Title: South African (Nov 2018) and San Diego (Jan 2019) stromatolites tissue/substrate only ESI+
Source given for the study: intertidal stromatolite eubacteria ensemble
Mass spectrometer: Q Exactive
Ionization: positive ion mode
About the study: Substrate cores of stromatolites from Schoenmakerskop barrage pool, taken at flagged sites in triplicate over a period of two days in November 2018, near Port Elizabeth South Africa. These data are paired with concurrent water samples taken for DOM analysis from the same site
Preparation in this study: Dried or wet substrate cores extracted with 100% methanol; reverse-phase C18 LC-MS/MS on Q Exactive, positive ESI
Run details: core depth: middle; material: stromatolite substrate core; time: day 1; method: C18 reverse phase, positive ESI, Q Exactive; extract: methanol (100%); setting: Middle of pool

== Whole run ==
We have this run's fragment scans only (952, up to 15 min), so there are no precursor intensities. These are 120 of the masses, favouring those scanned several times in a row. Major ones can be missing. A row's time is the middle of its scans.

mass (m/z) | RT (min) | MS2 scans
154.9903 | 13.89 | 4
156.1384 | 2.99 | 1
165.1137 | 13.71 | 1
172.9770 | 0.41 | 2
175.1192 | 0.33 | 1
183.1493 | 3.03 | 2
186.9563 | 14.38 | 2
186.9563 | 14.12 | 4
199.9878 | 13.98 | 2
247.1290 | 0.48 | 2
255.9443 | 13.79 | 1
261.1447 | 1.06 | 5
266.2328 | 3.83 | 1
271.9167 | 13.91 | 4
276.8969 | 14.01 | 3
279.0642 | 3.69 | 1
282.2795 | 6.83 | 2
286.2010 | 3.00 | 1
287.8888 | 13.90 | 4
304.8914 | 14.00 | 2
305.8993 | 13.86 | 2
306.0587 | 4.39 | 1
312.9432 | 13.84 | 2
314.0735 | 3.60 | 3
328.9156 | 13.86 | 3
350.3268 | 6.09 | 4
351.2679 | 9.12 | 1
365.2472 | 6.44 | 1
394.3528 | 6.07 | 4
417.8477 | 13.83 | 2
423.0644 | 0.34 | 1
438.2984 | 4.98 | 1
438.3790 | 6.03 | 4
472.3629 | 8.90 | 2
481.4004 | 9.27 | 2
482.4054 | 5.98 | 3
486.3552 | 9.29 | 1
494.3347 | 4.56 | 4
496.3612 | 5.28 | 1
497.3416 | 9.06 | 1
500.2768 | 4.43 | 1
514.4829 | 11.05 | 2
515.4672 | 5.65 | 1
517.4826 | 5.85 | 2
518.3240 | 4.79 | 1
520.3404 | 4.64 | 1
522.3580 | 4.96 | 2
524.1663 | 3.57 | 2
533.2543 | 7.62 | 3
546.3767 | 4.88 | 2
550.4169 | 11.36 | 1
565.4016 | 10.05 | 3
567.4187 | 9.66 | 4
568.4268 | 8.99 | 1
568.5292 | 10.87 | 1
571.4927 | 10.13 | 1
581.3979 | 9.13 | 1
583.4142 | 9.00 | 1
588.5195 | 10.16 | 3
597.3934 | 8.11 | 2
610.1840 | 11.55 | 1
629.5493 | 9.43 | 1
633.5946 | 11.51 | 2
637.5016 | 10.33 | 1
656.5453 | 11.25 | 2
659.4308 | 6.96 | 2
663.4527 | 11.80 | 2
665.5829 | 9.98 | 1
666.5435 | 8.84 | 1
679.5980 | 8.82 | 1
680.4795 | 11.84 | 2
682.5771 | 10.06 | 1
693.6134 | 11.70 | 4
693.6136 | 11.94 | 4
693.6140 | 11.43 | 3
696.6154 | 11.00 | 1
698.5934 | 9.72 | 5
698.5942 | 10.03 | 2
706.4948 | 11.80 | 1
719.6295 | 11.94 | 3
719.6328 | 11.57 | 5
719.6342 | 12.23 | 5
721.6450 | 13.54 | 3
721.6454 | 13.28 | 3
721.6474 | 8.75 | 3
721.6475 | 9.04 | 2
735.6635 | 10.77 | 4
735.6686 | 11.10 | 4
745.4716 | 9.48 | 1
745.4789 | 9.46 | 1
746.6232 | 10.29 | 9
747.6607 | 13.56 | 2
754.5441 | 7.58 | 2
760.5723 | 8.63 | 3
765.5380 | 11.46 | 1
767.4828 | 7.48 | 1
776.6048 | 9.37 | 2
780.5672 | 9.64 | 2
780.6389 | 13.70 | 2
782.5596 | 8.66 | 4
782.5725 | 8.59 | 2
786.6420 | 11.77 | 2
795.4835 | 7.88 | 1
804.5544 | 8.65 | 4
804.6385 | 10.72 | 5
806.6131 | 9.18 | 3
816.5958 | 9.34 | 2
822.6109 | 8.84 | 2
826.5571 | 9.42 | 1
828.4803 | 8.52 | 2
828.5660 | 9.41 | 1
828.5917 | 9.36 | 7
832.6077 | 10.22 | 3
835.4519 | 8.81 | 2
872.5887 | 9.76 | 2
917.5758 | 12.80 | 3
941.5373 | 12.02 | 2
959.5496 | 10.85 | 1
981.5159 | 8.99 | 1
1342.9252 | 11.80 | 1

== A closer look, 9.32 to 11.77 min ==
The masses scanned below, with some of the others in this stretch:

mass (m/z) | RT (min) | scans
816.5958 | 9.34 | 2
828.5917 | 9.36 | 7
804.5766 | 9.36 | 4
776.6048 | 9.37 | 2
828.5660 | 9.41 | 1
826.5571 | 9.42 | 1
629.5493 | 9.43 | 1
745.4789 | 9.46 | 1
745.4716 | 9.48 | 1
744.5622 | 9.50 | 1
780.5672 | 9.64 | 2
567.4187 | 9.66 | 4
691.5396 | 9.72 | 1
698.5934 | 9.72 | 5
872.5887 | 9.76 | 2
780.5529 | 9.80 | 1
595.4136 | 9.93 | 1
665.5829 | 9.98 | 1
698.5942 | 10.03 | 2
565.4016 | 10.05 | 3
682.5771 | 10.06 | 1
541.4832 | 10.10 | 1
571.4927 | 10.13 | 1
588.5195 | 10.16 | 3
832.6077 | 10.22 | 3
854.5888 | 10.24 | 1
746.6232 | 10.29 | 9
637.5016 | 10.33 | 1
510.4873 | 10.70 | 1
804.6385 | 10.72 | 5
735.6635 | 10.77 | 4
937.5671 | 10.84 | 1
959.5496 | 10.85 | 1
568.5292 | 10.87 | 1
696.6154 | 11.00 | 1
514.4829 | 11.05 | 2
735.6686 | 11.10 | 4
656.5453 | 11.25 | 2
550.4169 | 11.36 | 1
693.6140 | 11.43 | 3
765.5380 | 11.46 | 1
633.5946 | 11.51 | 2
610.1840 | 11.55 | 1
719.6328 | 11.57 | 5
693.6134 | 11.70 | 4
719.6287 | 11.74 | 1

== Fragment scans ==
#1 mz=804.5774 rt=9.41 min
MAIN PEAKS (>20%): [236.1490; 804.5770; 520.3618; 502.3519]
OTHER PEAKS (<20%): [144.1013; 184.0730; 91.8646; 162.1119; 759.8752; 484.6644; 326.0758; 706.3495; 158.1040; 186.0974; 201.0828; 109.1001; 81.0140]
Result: [M+H]+ of DGTS 40:10, C50H77NO7 (rule-based lipid annotation). Sum composition; the individual chains are not resolved.
Peak formulas, by exact mass: 804.5770: C50H78NO7+ precursor; 520.3618: C30H50NO6+; 502.3519: C30H48NO5+; 236.1490: C10H22NO5+; 144.1013: C7H14NO2+

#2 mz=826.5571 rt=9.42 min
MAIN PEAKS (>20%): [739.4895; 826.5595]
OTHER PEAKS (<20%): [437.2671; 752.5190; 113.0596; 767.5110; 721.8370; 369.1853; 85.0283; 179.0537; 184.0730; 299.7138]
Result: Elutes with scan 1, and the two masses fit one molecule, C50H77NO7, as [M+H]+ there and [M+Na]+ here. The ion is then C50H77NNaO7+.
Peak formulas, by exact mass: 826.5595: C50H77NNaO7+ precursor; 752.5190: C47H71NNaO5+ loss of C3H6O2; 369.1853: C26H25O2+; 113.0596: C6H9O2+; 85.0283: C4H5O2+

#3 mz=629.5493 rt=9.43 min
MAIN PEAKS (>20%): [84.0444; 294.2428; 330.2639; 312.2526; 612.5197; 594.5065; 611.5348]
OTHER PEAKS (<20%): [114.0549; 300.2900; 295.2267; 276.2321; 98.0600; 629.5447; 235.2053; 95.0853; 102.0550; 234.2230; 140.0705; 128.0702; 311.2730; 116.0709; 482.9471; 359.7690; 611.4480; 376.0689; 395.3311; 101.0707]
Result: Likely formula C36H72N2O6 ([M+H]+, ion C36H73N2O6+). (p = 0.75).
Peak formulas, by exact mass: 629.5447: C36H73N2O6+ precursor; 612.5197: C36H70NO6+ loss of NH3; 611.5348: C36H71N2O5+ loss of H2O; 594.5065: C36H68NO5+ loss of H2O + NH3; 330.2639: C18H36NO4+; 312.2526: C18H34NO3+; 311.2730: C23H35+; 300.2900: C18H38NO2+; 295.2267: C18H31O3+; 294.2428: C18H32NO2+; 276.2321: C18H30NO+; 235.2053: C16H27O+; 140.0705: C7H10NO2+; 128.0702: C6H10NO2+; 116.0709: C5H10NO2+; 114.0549: C5H8NO2+; 102.0550: C4H8NO2+; 101.0707: C4H9N2O+; 98.0600: C5H8NO+; 95.0853: C7H11+; 84.0444: C4H6NO+

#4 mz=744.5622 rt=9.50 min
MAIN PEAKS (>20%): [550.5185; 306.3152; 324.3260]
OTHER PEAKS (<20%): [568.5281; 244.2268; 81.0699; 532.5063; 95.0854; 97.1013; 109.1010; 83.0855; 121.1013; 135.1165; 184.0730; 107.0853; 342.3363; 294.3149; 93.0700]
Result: Likely formula C41H77NO10 ([M+H]+, ion C41H78NO10+). (p = 0.94). Likely class: Sphingolipids.
Peak formulas, by exact mass: 568.5281: C35H70NO4+; 550.5185: C35H68NO3+; 532.5063: C35H66NO2+; 324.3260: C21H42NO+; 306.3152: C21H40N+; 244.2268: C14H30NO2+; 109.1010: C8H13+; 97.1013: C7H13+; 95.0854: C7H11+; 83.0855: C6H11+; 81.0699: C6H9+
Candidates for C41H77NO10 [M+H]+, with the chance of each: 0.50 CCCCCCCCCCCCC(O)C(=O)NC(COC1OC(C(=O)O)C(O)C(O)C1O)C(O)CCCCCCCCCC1CC1CCCCCC; 0.50 not listed

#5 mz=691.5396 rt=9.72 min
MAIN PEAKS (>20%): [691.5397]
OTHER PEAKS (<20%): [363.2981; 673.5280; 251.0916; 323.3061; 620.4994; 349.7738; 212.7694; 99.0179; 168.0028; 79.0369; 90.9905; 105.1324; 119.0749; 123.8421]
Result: Losses from the precursor: H2O to 673.5280. By mass alone: 99.0179 C3H3N2O2+. No formula scored well. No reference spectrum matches.

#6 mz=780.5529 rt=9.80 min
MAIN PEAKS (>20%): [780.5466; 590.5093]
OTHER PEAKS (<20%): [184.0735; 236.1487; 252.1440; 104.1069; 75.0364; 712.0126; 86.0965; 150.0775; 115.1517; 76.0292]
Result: [M+H]+ of PC 36:5, C44H78NO8P (rule-based lipid annotation).
Peak formulas, by exact mass: 780.5466: C44H79NO8P+ precursor; 236.1487: C10H22NO5+; 184.0735: C5H15NO4P+; 104.1069: C5H14NO+; 86.0965: C5H12N+

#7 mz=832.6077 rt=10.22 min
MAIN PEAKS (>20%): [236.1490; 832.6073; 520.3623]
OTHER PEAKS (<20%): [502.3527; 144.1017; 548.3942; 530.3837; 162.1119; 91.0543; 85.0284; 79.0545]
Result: Lipid: DGTS 42:10 (C52H81NO7, [M+H]+). Only the total of carbons and double bonds is known.
Peak formulas, by exact mass: 832.6073: C52H82NO7+ precursor; 548.3942: C32H54NO6+; 530.3837: C32H52NO5+; 520.3623: C30H50NO6+; 502.3527: C30H48NO5+; 236.1490: C10H22NO5+; 162.1119: C7H16NO3+; 144.1017: C7H14NO2+

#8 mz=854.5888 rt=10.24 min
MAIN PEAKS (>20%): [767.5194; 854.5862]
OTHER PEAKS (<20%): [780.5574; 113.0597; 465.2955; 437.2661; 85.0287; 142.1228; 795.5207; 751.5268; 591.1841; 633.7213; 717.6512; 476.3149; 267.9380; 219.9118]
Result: Elutes with scan 7, and together they fit one molecule, C52H81NO7, as [M+H]+ there and [M+Na]+ here. So this ion is probably C52H81NNaO7+.
Peak formulas, by exact mass: 854.5862: C52H81NNaO7+ precursor; 795.5207: C49H72NaO7+ loss of C3H9N; 465.2955: C28H42NaO4+; 142.1228: C8H16NO+; 113.0597: C6H9O2+; 85.0287: C4H5O2+

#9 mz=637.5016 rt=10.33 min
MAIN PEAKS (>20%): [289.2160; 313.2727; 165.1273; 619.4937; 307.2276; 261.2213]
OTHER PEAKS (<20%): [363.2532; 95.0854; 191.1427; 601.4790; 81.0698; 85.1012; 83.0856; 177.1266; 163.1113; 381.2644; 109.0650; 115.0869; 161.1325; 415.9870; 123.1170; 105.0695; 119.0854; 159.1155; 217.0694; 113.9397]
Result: Best ion formula, uncertain: C38H69O7+. (p = 0.63).
Peak formulas, by exact mass: 619.4937: C38H67O6+ loss of H2O; 601.4790: C38H65O5+ loss of 2 H2O; 381.2644: C22H37O5+; 363.2532: C22H35O4+; 313.2727: C19H37O3+; 307.2276: C19H31O3+; 289.2160: C19H29O2+; 261.2213: C18H29O+; 217.0694: C9H13O6+; 191.1427: C13H19O+; 177.1266: C12H17O+; 165.1273: C11H17O+; 163.1113: C11H15O+; 161.1325: C12H17+; 123.1170: C9H15+; 119.0854: C9H11+; 109.0650: C7H9O+; 105.0695: C8H9+; 95.0854: C7H11+; 85.1012: C6H13+; 83.0856: C6H11+; 81.0698: C6H9+

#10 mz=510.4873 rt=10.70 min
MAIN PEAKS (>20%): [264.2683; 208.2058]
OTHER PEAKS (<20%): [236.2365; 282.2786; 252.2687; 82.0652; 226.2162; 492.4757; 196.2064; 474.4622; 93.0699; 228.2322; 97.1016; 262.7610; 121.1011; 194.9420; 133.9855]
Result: ceramide; Cer 32:1;O2; C32H63NO3; [M+H]+. Only the total of carbons and double bonds is known.
Peak formulas, by exact mass: 492.4757: C32H62NO2+ loss of H2O; 282.2786: C18H36NO+; 264.2683: C18H34N+; 252.2687: C17H34N+; 236.2365: C16H30N+; 226.2162: C14H28NO+; 208.2058: C14H26N+; 196.2064: C13H26N+; 82.0652: C5H8N+

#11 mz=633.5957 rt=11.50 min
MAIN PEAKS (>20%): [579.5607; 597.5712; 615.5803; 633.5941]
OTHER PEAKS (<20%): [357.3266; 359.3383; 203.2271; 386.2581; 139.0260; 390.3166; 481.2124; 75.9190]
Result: Best ion formula, uncertain: C40H77N2O3+. (p = 0.61).
Peak formulas, by exact mass: 633.5941: C40H77N2O3+ precursor; 615.5803: C40H75N2O2+ loss of H2O; 597.5712: C40H73N2O+ loss of 2 H2O; 579.5607: C40H71N2+ loss of 3 H2O

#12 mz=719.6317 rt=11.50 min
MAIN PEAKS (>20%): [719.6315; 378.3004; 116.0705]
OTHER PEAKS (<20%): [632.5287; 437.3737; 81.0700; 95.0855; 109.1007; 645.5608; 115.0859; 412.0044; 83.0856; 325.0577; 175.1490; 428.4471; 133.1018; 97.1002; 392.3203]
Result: By mass alone: 133.1018 C10H13+, 116.0705 C5H10NO2+, 115.0859 C5H11N2O+, 109.1007 C8H13+, 97.1002 C7H13+, 95.0855 C7H11+, 83.0856 C6H11+, 81.0700 C6H9+. No formula scored well. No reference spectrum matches.

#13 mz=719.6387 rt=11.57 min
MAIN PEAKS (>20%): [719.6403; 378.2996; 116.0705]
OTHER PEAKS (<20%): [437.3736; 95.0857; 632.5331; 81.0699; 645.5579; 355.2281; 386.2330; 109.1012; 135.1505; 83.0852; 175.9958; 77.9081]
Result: By mass alone: 116.0705 C5H10NO2+, 109.1012 C8H13+, 95.0857 C7H11+, 83.0852 C6H11+, 81.0699 C6H9+. No formula scored well. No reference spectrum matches.

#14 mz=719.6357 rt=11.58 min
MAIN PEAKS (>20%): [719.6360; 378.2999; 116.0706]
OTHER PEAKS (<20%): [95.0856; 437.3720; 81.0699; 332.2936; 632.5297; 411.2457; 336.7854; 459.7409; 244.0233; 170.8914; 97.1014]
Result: By mass alone: 116.0706 C5H10NO2+, 97.1014 C7H13+, 95.0856 C7H11+, 81.0699 C6H9+. No formula scored well. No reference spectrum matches.

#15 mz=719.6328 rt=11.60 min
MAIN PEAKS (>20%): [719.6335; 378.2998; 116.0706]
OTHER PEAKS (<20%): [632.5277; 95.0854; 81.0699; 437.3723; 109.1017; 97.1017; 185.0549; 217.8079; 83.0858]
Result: By mass alone: 116.0706 C5H10NO2+, 109.1017 C8H13+, 97.1017 C7H13+, 95.0854 C7H11+, 83.0858 C6H11+, 81.0699 C6H9+. Formula candidates: C44H83N2O5+ 0.12. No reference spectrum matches.

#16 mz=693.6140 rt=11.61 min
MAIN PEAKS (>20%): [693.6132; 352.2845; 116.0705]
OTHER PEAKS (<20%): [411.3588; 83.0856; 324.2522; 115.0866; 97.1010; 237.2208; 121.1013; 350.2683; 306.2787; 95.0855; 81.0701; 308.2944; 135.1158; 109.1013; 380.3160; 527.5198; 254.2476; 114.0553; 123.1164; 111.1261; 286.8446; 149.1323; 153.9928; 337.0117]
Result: Best ion formula, uncertain: C42H81N2O5+. The call may need more than this one scan. (p = 0.59).
Peak formulas, by exact mass: 693.6132: C42H81N2O5+ precursor; 411.3588: C24H47N2O3+; 352.2845: C21H38NO3+; 350.2683: C21H36NO3+; 324.2522: C19H34NO3+; 308.2944: C20H38NO+; 306.2787: C20H36NO+; 237.2208: C16H29O+; 135.1158: C10H15+; 121.1013: C9H13+; 116.0705: C5H10NO2+; 115.0866: C5H11N2O+; 97.1010: C7H13+; 95.0855: C7H11+; 83.0856: C6H11+; 81.0701: C6H9+

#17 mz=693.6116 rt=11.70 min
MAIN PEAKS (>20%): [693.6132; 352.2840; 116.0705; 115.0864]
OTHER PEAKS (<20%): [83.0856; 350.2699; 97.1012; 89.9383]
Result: By mass alone: 116.0705 C5H10NO2+, 115.0864 C5H11N2O+, 97.1012 C7H13+, 83.0856 C6H11+. Formula candidates: C42H81N2O5+ 0.21. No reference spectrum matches.

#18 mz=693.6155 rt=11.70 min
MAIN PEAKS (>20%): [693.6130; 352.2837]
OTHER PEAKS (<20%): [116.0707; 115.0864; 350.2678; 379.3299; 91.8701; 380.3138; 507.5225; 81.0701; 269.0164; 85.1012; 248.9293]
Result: By mass alone: 116.0707 C5H10NO2+, 115.0864 C5H11N2O+, 85.1012 C6H13+, 81.0701 C6H9+. Formula candidates: C42H81N2O5+ 0.35. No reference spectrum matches.

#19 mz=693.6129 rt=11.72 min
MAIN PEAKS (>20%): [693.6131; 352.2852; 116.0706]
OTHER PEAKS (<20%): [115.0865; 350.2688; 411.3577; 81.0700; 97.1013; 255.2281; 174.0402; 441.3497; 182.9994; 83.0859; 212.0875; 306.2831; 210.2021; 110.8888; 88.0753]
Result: Best ion formula, uncertain: C42H81N2O5+. The call may need more than this one scan. (p = 0.51).
Peak formulas, by exact mass: 693.6131: C42H81N2O5+ precursor; 411.3577: C24H47N2O3+; 352.2852: C21H38NO3+; 350.2688: C21H36NO3+; 174.0402: C6H8NO5+; 116.0706: C5H10NO2+; 115.0865: C5H11N2O+; 97.1013: C7H13+; 88.0753: C4H10NO+; 83.0859: C6H11+; 81.0700: C6H9+

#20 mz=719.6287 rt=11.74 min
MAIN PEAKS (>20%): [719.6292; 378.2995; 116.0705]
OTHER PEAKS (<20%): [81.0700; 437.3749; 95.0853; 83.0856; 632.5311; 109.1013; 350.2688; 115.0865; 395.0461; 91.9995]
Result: Formula candidates: C44H83N2O5+ 0.61. Under C44H83N2O5+: fragments: 437.3749 C26H49N2O3+, 378.2995 C23H40NO3+, 350.2688 C21H36NO3+, 116.0705 C5H10NO2+, 115.0865 C5H11N2O+, 109.1013 C8H13+, 95.0853 C7H11+, 83.0856 C6H11+, 81.0700 C6H9+. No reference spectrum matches.

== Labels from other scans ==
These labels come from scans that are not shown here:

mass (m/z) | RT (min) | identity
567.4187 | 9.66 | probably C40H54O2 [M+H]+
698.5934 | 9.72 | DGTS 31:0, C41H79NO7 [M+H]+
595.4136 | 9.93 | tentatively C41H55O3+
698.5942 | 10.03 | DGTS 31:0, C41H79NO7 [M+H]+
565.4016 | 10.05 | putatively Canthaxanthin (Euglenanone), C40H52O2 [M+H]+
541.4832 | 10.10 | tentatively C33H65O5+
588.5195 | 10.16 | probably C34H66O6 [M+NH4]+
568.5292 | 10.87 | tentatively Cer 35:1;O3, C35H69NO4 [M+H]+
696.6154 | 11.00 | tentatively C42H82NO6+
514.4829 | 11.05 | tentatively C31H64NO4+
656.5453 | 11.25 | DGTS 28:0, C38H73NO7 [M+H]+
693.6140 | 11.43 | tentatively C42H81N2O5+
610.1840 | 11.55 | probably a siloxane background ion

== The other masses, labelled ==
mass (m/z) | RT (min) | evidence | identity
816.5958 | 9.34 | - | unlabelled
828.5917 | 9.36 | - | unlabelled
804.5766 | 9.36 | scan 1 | DGTS 40:10, C50H77NO7 [M+H]+
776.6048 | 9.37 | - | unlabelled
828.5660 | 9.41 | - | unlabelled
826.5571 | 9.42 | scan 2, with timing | probably [M+Na]+ of the molecule that gives 804.5766 (DGTS 40:10)
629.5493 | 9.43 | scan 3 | probably C36H72N2O6 [M+H]+
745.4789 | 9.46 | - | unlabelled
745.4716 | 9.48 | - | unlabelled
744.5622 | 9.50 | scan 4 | probably C41H77NO10 [M+H]+
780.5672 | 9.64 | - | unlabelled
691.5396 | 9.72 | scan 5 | unlabelled
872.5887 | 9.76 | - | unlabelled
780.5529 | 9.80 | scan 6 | PC 36:5, C44H78NO8P [M+H]+
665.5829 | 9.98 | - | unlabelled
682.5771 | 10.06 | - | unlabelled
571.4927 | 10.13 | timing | probably [M+H]+ of the molecule that gives 588.5195 (C34H66O6)
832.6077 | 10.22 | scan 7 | DGTS 42:10, C52H81NO7 [M+H]+
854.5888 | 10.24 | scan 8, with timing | probably [M+Na]+ of the molecule that gives 832.6077 (DGTS 42:10)
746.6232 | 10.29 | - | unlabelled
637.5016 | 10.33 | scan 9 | tentatively C38H69O7+
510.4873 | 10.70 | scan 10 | Cer 32:1;O2, C32H63NO3 [M+H]+
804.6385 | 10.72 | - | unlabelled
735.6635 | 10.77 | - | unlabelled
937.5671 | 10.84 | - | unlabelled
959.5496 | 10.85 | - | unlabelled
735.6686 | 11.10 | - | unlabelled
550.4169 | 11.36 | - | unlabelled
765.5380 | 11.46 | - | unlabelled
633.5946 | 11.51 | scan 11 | tentatively C40H77N2O3+
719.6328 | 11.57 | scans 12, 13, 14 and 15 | unlabelled
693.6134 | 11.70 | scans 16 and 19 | tentatively C42H81N2O5+
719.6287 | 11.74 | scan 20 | unlabelled

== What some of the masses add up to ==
- At 9.36 min, 2 masses probably come from one molecule, DGTS 40:10 (C50H77NO7): 804.5766 [M+H]+ and 826.5571 [M+Na]+.
- At 10.16 min, 2 masses probably come from one molecule, C34H66O6: 588.5195 [M+NH4]+ and 571.4927 [M+H]+.
- At 10.22 min, 2 masses probably come from one molecule, DGTS 42:10 (C52H81NO7): 832.6077 [M+H]+ and 854.5888 [M+Na]+.